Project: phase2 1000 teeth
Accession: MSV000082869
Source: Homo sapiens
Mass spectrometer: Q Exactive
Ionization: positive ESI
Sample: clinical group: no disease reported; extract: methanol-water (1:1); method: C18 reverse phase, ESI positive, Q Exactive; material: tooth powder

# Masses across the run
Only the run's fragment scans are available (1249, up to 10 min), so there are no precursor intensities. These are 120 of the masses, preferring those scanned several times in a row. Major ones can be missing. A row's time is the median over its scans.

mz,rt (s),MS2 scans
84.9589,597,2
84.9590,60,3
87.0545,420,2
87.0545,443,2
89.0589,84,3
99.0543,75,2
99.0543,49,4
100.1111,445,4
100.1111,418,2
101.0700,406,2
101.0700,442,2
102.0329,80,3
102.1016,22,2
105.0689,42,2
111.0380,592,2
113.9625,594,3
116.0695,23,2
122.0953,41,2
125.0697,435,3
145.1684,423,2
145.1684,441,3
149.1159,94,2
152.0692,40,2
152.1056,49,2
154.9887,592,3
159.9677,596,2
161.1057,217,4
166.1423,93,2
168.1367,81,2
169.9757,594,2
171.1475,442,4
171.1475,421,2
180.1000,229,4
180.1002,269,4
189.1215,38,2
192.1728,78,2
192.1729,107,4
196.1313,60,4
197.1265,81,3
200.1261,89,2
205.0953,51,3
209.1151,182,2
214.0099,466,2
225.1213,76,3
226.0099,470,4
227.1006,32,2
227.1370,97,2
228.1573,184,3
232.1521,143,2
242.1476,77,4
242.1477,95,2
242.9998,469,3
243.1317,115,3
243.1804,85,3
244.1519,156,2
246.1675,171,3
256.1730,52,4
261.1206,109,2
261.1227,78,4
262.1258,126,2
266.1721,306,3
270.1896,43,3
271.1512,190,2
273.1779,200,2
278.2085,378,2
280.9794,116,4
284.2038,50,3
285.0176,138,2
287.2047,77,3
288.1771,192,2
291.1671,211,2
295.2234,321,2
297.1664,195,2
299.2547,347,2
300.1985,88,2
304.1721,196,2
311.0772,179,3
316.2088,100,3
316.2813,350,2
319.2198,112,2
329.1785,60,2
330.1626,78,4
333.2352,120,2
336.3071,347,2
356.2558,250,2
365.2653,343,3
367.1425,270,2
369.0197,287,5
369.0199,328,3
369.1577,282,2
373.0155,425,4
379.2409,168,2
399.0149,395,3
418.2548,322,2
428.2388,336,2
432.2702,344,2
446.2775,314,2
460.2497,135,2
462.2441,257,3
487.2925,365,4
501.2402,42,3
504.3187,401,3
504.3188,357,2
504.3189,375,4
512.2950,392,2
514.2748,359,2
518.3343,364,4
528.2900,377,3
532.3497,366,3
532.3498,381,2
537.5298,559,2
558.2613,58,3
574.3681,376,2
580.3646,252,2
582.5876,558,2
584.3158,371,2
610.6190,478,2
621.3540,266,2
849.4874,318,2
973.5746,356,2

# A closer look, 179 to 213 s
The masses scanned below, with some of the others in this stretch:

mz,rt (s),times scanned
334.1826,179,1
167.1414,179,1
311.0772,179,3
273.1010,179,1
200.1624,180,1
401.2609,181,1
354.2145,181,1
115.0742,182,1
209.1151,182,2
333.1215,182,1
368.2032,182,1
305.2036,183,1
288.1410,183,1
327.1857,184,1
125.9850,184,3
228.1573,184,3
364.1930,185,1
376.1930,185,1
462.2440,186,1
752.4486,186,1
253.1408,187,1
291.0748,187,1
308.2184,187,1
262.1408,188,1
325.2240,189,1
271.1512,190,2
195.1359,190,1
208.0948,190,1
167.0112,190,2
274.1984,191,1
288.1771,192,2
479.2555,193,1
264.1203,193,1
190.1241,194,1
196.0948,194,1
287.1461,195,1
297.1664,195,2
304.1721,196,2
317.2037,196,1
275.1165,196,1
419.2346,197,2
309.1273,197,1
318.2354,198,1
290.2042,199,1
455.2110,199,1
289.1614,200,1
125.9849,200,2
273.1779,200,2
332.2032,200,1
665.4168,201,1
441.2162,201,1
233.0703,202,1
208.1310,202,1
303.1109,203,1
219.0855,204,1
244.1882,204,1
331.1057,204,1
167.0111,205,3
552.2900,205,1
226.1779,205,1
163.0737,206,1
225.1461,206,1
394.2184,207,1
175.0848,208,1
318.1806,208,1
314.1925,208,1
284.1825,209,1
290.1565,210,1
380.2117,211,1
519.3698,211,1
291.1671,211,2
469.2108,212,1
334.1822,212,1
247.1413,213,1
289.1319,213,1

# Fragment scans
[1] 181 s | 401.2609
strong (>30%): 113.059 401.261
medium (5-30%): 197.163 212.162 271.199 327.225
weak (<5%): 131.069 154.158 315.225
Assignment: Ion C20H37N2O6+, likely [M+H]+ of C20H36N2O6; structure open. Confidence 0.98. Class: Carboxylic acids and derivatives.
Annotated peaks:
- m/z 113.059 C6H9O2+
- m/z 197.163 C11H21N2O+
- m/z 212.162 C12H22NO2+
- m/z 271.199 C14H27N2O3+
- m/z 327.225 C17H31N2O4+ loss of C3H6O2
- m/z 401.261 C20H37N2O6+ (precursor)

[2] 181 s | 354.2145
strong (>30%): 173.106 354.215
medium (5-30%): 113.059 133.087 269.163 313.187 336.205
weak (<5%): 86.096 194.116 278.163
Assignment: Ion C21H28N3O2+, likely [M+H]+ of C21H27N3O2; structure open. Confidence 0.79.
Annotated peaks:
- m/z 86.096 C5H12N+
- m/z 113.059 C6H9O2+
- m/z 173.106 C11H13N2+
- m/z 194.116 C11H16NO2+
- m/z 269.163 C17H21N2O+ loss of C4H7NO
- m/z 278.163 C18H20N3+ loss of C3H8O2
- m/z 313.187 C19H25N2O2+ loss of C2H3N
- m/z 336.205 C21H26N3O+ loss of H2O
- m/z 354.215 C21H28N3O2+ (precursor)

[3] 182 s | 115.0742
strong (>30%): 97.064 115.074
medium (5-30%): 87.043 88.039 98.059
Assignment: Ion C6H11O2+, likely [M+H]+ of C6H10O2; structure open. Confidence 0.94.
Annotated peaks:
- m/z 87.043 C4H7O2+ loss of C2H4
- m/z 97.064 C6H9O+ loss of H2O
- m/z 115.074 C6H11O2+ (precursor)
Chance of each structure for C6H10O2 [M+H]+:
- 3-hexenoic acid, CCC=CCC(=O)O 0.19
- 5-Hexanolide, CC1CCCC(=O)O1 0.06
- Hexane-2,5-dione, CC(=O)CCC(C)=O 0.06
- 4-Methyl-2-pentenoic acid, CC(C)C=CC(=O)O 0.05
- Cyclopentanecarboxylic acid, O=C(O)C1CCCC1 0.04
- other 0.60

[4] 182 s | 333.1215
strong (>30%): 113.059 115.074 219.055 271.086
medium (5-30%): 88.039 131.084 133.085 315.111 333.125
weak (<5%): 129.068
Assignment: Best ion formula, uncertain: C18H22O4P+. This scan alone may not settle the call. Confidence 0.73.
Annotated peaks:
- m/z 129.068 C10H9+
- m/z 131.084 C10H11+
- m/z 315.111 C18H20O3P+ loss of H2O
- m/z 333.125 C18H22O4P+ (precursor)

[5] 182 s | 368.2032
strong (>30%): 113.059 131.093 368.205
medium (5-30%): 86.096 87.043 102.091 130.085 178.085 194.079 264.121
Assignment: Best ion formula, uncertain: C19H30NO6+. Confidence 0.82.
Annotated peaks:
- m/z 86.096 C5H12N+
- m/z 87.043 C4H7O2+
- m/z 102.091 C5H12NO+
- m/z 113.059 C6H9O2+
- m/z 130.085 C6H12NO2+
- m/z 178.085 C10H12NO2+
- m/z 194.079 C10H12NO3+
- m/z 264.121 C14H18NO4+
- m/z 368.205 C19H30NO6+ (precursor)

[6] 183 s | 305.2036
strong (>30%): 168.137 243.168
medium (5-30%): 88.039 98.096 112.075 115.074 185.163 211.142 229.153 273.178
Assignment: Ion C14H29N2O5+, likely [M+H]+ of C14H28N2O5; structure open. Confidence 0.71. Class: Carboxylic acids and derivatives.
Annotated peaks:
- m/z 88.039 C3H6NO2+
- m/z 98.096 C6H12N+
- m/z 112.075 C6H10NO+
- m/z 115.074 C6H11O2+
- m/z 168.137 C10H18NO+
- m/z 185.163 C10H21N2O+
- m/z 211.142 C11H19N2O2+
- m/z 229.153 C11H21N2O3+ loss of C3H8O2
- m/z 243.168 C12H23N2O3+ loss of C2H6O2
- m/z 273.178 C13H25N2O4+ loss of CH4O

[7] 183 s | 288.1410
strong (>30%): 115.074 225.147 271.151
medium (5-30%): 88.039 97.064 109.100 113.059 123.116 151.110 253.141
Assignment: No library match. No formula scored well. By mass alone: 151.110 C10H15O+, 123.116 C9H15+, 115.074 C6H11O2+, 109.100 C8H13+, 97.064 C6H9O+, 88.039 C3H6NO2+.

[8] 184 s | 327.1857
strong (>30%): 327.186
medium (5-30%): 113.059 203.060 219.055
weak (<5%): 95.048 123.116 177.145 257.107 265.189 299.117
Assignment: Appears at about the same time as scan 6, and together they fit one molecule, C14H28N2O5, as [M+H]+ there and [M+Na]+ here. So this ion is probably C14H28N2NaO5+.

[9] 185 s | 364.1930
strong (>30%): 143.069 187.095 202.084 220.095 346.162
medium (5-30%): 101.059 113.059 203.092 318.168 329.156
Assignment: Ion C16H30NO8+, likely [M+NH4]+ of C16H26O8; structure open.

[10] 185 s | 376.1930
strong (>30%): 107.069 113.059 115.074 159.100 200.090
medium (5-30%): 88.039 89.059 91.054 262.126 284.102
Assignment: Ion formula C17H30NO8+; adduct and structure open. This scan alone may not settle the call. Confidence 0.96.
Annotated peaks:
- m/z 89.059 C4H9O2+
- m/z 91.054 C7H7+
- m/z 107.069 C4H11O3+
- m/z 113.059 C6H9O2+
- m/z 115.074 C6H11O2+
- m/z 159.100 C8H15O3+
- m/z 200.090 C9H14NO4+
- m/z 262.126 C11H20NO6+

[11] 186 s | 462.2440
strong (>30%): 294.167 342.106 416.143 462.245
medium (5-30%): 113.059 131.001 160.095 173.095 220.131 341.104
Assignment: Best ion formula, uncertain: C25H36NO7+. This ion alone may not settle the call.

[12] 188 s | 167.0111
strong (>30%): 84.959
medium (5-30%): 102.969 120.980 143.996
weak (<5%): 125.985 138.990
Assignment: Likely inorganic or metal-containing ion. Confidence 0.80.

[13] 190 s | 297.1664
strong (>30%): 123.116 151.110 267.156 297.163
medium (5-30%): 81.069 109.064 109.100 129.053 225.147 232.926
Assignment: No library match. Formula candidates: C16H25O5+ 0.88. Under C16H25O5+: assigned ions: 267.156 C15H23O4+, 225.147 C13H21O3+, 151.110 C10H15O+, 129.053 C6H9O3+, 123.116 C9H15+, 109.100 C8H13+, 109.064 C7H9O+, 81.069 C6H9+. Neutral losses: CH2O to 267.156, C6H10O4 to 151.110.

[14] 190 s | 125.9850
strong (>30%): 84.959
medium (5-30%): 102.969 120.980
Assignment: Likely calcium adduct ion: CaC3H4NO2+. Confidence 0.65.

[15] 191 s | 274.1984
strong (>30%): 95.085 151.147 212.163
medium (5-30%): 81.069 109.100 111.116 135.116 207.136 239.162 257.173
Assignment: Ion formula C14H28NO4+; adduct and structure open. Confidence 0.98.
Annotated peaks:
- m/z 81.069 C6H9+
- m/z 95.085 C7H11+
- m/z 109.100 C8H13+
- m/z 111.116 C8H15+
- m/z 135.116 C10H15+
- m/z 151.147 C11H19+
- m/z 207.136 C13H19O2+
- m/z 212.163 C12H22NO2+ loss of C2H6O2
- m/z 239.162 C14H23O3+ loss of H2O + NH3
- m/z 257.173 C14H25O4+ loss of NH3

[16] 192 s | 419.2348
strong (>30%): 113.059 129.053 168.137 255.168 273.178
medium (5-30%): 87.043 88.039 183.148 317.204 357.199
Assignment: Ion C19H35N2O8+, likely [M+H]+ of C19H34N2O8; structure open. Confidence 0.98.
Annotated peaks:
- m/z 87.043 C4H7O2+
- m/z 88.039 C3H6NO2+
- m/z 113.059 C6H9O2+
- m/z 129.053 C6H9O3+
- m/z 168.137 C10H18NO+
- m/z 183.148 C10H19N2O+
- m/z 255.168 C13H23N2O3+
- m/z 273.178 C13H25N2O4+
- m/z 317.204 C15H29N2O5+
- m/z 357.199 C17H29N2O6+ loss of C2H6O2

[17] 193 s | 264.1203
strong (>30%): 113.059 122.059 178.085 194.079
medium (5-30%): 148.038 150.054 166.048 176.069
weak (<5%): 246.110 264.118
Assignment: Ion formula C14H18NO4+; adduct and structure open. Confidence 0.99.
Annotated peaks:
- m/z 113.059 C6H9O2+
- m/z 122.059 C7H8NO+
- m/z 148.038 C8H6NO2+
- m/z 150.054 C8H8NO2+
- m/z 166.048 C8H8NO3+ loss of C6H10O
- m/z 176.069 C10H10NO2+ loss of C4H8O2
- m/z 178.085 C10H12NO2+ loss of C4H6O2
- m/z 194.079 C10H12NO3+ loss of C4H6O
- m/z 246.110 C14H16NO3+ loss of H2O
- m/z 264.118 C14H18NO4+ (precursor)

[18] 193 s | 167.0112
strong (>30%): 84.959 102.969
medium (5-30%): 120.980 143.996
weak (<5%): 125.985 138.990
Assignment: Likely inorganic or metal-containing ion. Confidence 0.80.

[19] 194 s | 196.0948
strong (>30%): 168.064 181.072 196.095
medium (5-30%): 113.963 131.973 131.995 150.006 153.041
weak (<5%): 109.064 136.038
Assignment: Ion C10H14NO3+, likely [M+H]+ of C10H13NO3; structure open. Confidence 0.96. Class: Benzene and substituted derivatives.
Annotated peaks:
- m/z 109.064 C7H9O+ loss of C3H5NO2
- m/z 136.038 C7H6NO2+ loss of C3H8O
- m/z 153.041 C7H7NO3+•
- m/z 168.064 C8H10NO3+ loss of C2H4
- m/z 181.072 C9H11NO3+•
- m/z 196.095 C10H14NO3+ (precursor)

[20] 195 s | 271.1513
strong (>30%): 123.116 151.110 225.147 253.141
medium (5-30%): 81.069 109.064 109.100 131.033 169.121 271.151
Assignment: Ion formula C14H23O5+; adduct and structure open. Confidence 0.99.
Annotated peaks:
- m/z 81.069 C6H9+
- m/z 109.064 C7H9O+
- m/z 109.100 C8H13+
- m/z 123.116 C9H15+
- m/z 131.033 C5H7O4+
- m/z 151.110 C10H15O+
- m/z 169.121 C10H17O2+
- m/z 225.147 C13H21O3+ loss of CH2O2
- m/z 253.141 C14H21O4+ loss of H2O
- m/z 271.151 C14H23O5+ (precursor)

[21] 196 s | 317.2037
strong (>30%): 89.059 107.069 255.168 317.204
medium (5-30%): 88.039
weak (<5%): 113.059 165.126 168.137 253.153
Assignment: Best ion formula, uncertain: C15H29N2O5+. Confidence 0.84.
Annotated peaks:
- m/z 88.039 C3H6NO2+
- m/z 89.059 C4H9O2+
- m/z 107.069 C4H11O3+
- m/z 255.168 C13H23N2O3+ loss of C2H6O2
- m/z 317.204 C15H29N2O5+ (precursor)

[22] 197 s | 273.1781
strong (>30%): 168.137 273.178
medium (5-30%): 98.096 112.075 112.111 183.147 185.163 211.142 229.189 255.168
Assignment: Ion formula C13H25N2O4+; adduct and structure open. Confidence 1.00.
Annotated peaks:
- m/z 98.096 C6H12N+
- m/z 112.075 C6H10NO+
- m/z 112.111 C7H14N+
- m/z 168.137 C10H18NO+
- m/z 183.147 C10H19N2O+ loss of C3H6O3
- m/z 185.163 C10H21N2O+ loss of C3H4O3
- m/z 211.142 C11H19N2O2+ loss of C2H6O2
- m/z 229.189 C12H25N2O2+ loss of CO2
- m/z 255.168 C13H23N2O3+ loss of H2O
- m/z 273.178 C13H25N2O4+ (precursor)

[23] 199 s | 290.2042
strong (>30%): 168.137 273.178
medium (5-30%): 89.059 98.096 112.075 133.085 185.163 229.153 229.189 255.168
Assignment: Ion formula C13H28N3O4+; adduct and structure open. Confidence 0.97. Class: Carboxylic acids and derivatives.
Annotated peaks:
- m/z 89.059 C4H9O2+
- m/z 98.096 C6H12N+
- m/z 112.075 C6H10NO+
- m/z 133.085 C6H13O3+
- m/z 168.137 C10H18NO+
- m/z 185.163 C10H21N2O+
- m/z 229.153 C11H21N2O3+ loss of C2H7NO
- m/z 229.189 C12H25N2O2+ loss of CH3NO2
- m/z 255.168 C13H23N2O3+ loss of H2O + NH3
- m/z 273.178 C13H25N2O4+ loss of NH3

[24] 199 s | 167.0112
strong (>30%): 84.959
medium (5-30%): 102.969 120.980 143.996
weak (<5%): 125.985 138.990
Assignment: Likely inorganic or metal-containing ion. Confidence 0.80.

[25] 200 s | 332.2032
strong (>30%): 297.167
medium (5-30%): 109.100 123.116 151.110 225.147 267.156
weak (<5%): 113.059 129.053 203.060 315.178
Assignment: Ion formula C16H30NO6+; adduct and structure open. Confidence 1.00.
Annotated peaks:
- m/z 109.100 C8H13+
- m/z 123.116 C9H15+
- m/z 151.110 C10H15O+
- m/z 225.147 C13H21O3+
- m/z 267.156 C15H23O4+
- m/z 297.167 C16H25O5+ loss of H2O + NH3

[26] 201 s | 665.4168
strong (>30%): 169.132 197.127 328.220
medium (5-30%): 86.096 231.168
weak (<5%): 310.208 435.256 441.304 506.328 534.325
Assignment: Ion C33H57N6O8+, likely [M+H]+ of C33H56N6O8; structure open. Confidence 0.98. Class: Polypeptides.
Annotated peaks:
- m/z 86.096 C5H12N+
- m/z 169.132 C9H17N2O+
- m/z 197.127 C10H17N2O2+
- m/z 231.168 C11H23N2O3+
- m/z 328.220 C16H30N3O4+
- m/z 435.256 C22H35N4O5+

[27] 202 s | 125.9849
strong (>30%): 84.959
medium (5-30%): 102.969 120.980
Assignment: Likely calcium adduct ion: CaC3H4NO2+. Confidence 0.65.

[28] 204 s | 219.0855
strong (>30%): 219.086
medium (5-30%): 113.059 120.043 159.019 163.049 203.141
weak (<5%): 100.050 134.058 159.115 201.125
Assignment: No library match. No formula scored well. By mass alone: 113.059 C6H9O2+, 100.050 C3H6N3O+.

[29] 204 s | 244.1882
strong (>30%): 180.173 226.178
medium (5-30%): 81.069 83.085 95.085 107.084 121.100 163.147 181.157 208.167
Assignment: Ion C13H26NO3+, likely [M+H]+ of C13H25NO3; structure open. Confidence 0.99. Class: Fatty Acyls.
Annotated peaks:
- m/z 81.069 C6H9+
- m/z 83.085 C6H11+
- m/z 95.085 C7H11+
- m/z 107.084 C8H11+
- m/z 121.100 C9H13+
- m/z 163.147 C12H19+
- m/z 180.173 C12H22N+ loss of CH2O2 + H2O
- m/z 181.157 C12H21O+ loss of CH5NO2
- m/z 208.167 C13H22NO+ loss of 2 H2O
- m/z 226.178 C13H24NO2+ loss of H2O
Chance of each structure for C13H25NO3 [M+H]+:
- 13-amino-13-oxotridecanoic acid, NC(=O)CCCCCCCCCCCC(=O)O (in silico) 0.21
- other 0.79

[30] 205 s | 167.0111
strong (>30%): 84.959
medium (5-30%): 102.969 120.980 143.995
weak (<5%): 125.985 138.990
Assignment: Likely inorganic or metal-containing ion. Confidence 0.80.

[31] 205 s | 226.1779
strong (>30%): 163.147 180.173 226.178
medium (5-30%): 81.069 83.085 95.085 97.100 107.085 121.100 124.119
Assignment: Elutes with scan 29, and the two masses fit one molecule, C13H25NO3, as [M+H]+ there and [M+H-H2O]+ here. So this ion is probably C13H24NO2+.
Annotated peaks:
- m/z 81.069 C6H9+
- m/z 83.085 C6H11+
- m/z 95.085 C7H11+
- m/z 97.100 C7H13+
- m/z 107.085 C8H11+
- m/z 121.100 C9H13+
- m/z 163.147 C12H19+ loss of CH5NO2
- m/z 180.173 C12H22N+ loss of CH2O2
- m/z 226.178 C13H24NO2+ (precursor)

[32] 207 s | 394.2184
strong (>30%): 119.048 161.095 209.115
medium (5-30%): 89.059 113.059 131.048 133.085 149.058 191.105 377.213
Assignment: Ion C21H32NO6+, likely [M+NH4]+ of C21H28O6; structure open. Confidence 0.97. Class: Benzene and substituted derivatives.
Annotated peaks:
- m/z 113.059 C6H9O2+
- m/z 119.048 C8H7O+
- m/z 131.048 C9H7O+
- m/z 149.058 C9H9O2+
- m/z 161.095 C11H13O+
- m/z 191.105 C12H15O2+
- m/z 209.115 C12H17O3+
Chance of each structure for C21H28O6 [M+NH4]+:
- Bisphenol A bis(2,3-dihydroxypropyl) ether, CC(C)(c1ccc(OCC(O)CO)cc1)c1ccc(OCC(O)CO)cc1 0.33
- CC(C)(c1ccccc1OCC(O)CO)c1ccccc1OCC(O)CO 0.04
- other 0.63

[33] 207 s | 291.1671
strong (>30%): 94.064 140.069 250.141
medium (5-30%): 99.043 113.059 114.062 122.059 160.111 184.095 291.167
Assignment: Best ion formula, uncertain: C16H23N2O3+. Confidence 0.62.
Annotated peaks:
- m/z 94.064 C6H8N+
- m/z 99.043 C5H7O2+
- m/z 113.059 C6H9O2+
- m/z 122.059 C7H8NO+
- m/z 140.069 C7H10NO2+
- m/z 160.111 C11H14N+
- m/z 184.095 C9H14NO3+
- m/z 250.141 C14H20NO3+ loss of C2H3N
- m/z 291.167 C16H23N2O3+ (precursor)

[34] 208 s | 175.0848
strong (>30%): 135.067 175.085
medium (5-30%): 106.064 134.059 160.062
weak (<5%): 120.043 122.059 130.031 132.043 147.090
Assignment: Ion formula C10H11N2O+; adduct and structure open. Confidence 0.99.
Annotated peaks:
- m/z 106.064 C7H8N+ loss of C3H3NO
- m/z 120.043 C7H6NO+ loss of C3H5N
- m/z 122.059 C7H8NO+ loss of C3H3N
- m/z 132.043 C8H6NO+ loss of C2H5N
- m/z 134.059 C8H8NO+ loss of C2H3N
- m/z 135.067 C8H9NO+•
- m/z 147.090 C9H11N2+ loss of CO
- m/z 160.062 C9H8N2O+•
- m/z 175.085 C10H11N2O+ (precursor)

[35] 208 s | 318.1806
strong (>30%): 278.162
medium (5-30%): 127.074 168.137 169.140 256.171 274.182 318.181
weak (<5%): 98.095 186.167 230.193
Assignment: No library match. No formula scored well. By mass alone: 168.137 C10H18NO+, 127.074 C7H11O2+.

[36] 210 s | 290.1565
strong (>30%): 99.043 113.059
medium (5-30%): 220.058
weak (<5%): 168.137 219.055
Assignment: Ion C13H24NO6+, likely [M+NH4]+ of C13H20O6; structure open. Confidence 0.96. Class: Carboxylic acids and derivatives.
Annotated peaks:
- m/z 99.043 C5H7O2+
- m/z 113.059 C6H9O2+
Chance of each structure for C13H20O6 [M+NH4]+:
- C=CC(=O)OCCOCCOCCOC(=O)C(=C)C 0.13
- other 0.87

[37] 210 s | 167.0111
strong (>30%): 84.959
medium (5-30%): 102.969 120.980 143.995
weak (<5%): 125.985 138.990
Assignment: Likely inorganic or metal-containing ion. Confidence 0.80.

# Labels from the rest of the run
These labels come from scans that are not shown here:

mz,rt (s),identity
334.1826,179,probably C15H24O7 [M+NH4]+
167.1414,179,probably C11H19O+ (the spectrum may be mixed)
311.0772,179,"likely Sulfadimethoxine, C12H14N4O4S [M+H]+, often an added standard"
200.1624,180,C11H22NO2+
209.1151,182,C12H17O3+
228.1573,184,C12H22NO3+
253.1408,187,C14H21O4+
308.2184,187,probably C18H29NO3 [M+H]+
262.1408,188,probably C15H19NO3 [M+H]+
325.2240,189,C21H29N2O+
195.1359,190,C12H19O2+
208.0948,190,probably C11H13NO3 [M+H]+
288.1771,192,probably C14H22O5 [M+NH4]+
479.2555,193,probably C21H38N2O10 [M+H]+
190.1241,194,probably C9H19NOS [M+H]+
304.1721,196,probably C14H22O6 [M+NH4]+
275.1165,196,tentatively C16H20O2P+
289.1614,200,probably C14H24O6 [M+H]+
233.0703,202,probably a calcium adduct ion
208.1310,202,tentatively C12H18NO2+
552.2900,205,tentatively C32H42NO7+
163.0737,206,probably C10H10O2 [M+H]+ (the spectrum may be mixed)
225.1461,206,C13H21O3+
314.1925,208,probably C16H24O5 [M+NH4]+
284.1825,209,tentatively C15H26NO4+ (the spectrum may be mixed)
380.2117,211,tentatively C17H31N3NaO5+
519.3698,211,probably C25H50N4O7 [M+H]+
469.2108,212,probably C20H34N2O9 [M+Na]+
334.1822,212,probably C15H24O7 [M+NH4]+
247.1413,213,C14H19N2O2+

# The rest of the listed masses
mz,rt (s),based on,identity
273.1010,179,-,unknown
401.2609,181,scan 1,probably C20H36N2O6 [M+H]+
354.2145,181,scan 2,probably C21H27N3O2 [M+H]+
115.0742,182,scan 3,probably C6H10O2 [M+H]+
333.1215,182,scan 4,tentatively C18H22O4P+
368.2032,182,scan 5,tentatively C19H30NO6+
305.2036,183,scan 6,probably C14H28N2O5 [M+H]+
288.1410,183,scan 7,unknown
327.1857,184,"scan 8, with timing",probably [M+Na]+ of the molecule that gives 305.2036 (C14H28N2O5)
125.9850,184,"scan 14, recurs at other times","probably a calcium adduct ion (perhaps background, or a peak's tail)"
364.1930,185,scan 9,probably C16H26O8 [M+NH4]+
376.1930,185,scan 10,probably C17H30NO8+
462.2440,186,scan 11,tentatively C25H36NO7+
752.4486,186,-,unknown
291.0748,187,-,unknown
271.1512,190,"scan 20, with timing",probably [M+H]+ of the molecule that gives 288.1771 (C14H22O5)
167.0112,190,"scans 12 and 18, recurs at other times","probably an inorganic or metal-containing ion (perhaps background, or a peak's tail)"
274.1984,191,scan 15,C14H28NO4+
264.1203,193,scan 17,C14H18NO4+
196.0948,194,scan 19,probably C10H13NO3 [M+H]+
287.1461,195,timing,probably [M+H]+ of the molecule that gives 304.1721 (C14H22O6)
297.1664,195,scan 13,unknown
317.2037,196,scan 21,tentatively C15H29N2O5+
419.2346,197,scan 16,probably C19H34N2O8 [M+H]+
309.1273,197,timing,probably [M+Na]+ of the molecule that gives 304.1721 (C14H22O6)
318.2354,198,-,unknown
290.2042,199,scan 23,C13H28N3O4+
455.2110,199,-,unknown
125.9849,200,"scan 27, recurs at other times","probably a calcium adduct ion (perhaps background, or a peak's tail)"
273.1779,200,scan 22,C13H25N2O4+
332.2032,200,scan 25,C16H30NO6+
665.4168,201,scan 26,probably C33H56N6O8 [M+H]+
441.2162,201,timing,probably [M+Na]+ of the molecule that gives 419.2346 (C19H34N2O8)
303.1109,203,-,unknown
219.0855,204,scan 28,unknown
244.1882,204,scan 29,probably C13H25NO3 [M+H]+
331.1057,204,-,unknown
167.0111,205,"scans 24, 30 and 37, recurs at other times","probably an inorganic or metal-containing ion (perhaps background, or a peak's tail)"
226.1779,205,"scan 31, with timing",probably [M+H-H2O]+ of the molecule that gives 244.1882 (C13H25NO3)
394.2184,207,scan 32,probably C21H28O6 [M+NH4]+
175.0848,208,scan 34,C10H11N2O+
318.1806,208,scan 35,unknown
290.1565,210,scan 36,probably C13H20O6 [M+NH4]+
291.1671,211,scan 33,tentatively C16H23N2O3+
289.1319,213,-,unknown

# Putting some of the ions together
- At 183 s, 2 masses probably come from one molecule, C14H28N2O5: 305.2036 [M+H]+ and 327.1857 [M+Na]+.
- At 192 s, 2 masses probably come from one molecule, C14H22O5: 288.1771 [M+NH4]+ and 271.1512 [M+H]+.
- At 196 s, 3 masses probably come from one molecule, C14H22O6: 304.1721 [M+NH4]+, 287.1461 [M+H]+ and 309.1273 [M+Na]+.
- At 197 s, 2 masses probably come from one molecule, C19H34N2O8: 419.2346 [M+H]+ and 441.2162 [M+Na]+.
- At 204 s, 2 masses probably come from one molecule, C13H25NO3: 244.1882 [M+H]+ and 226.1779 [M+H-H2O]+.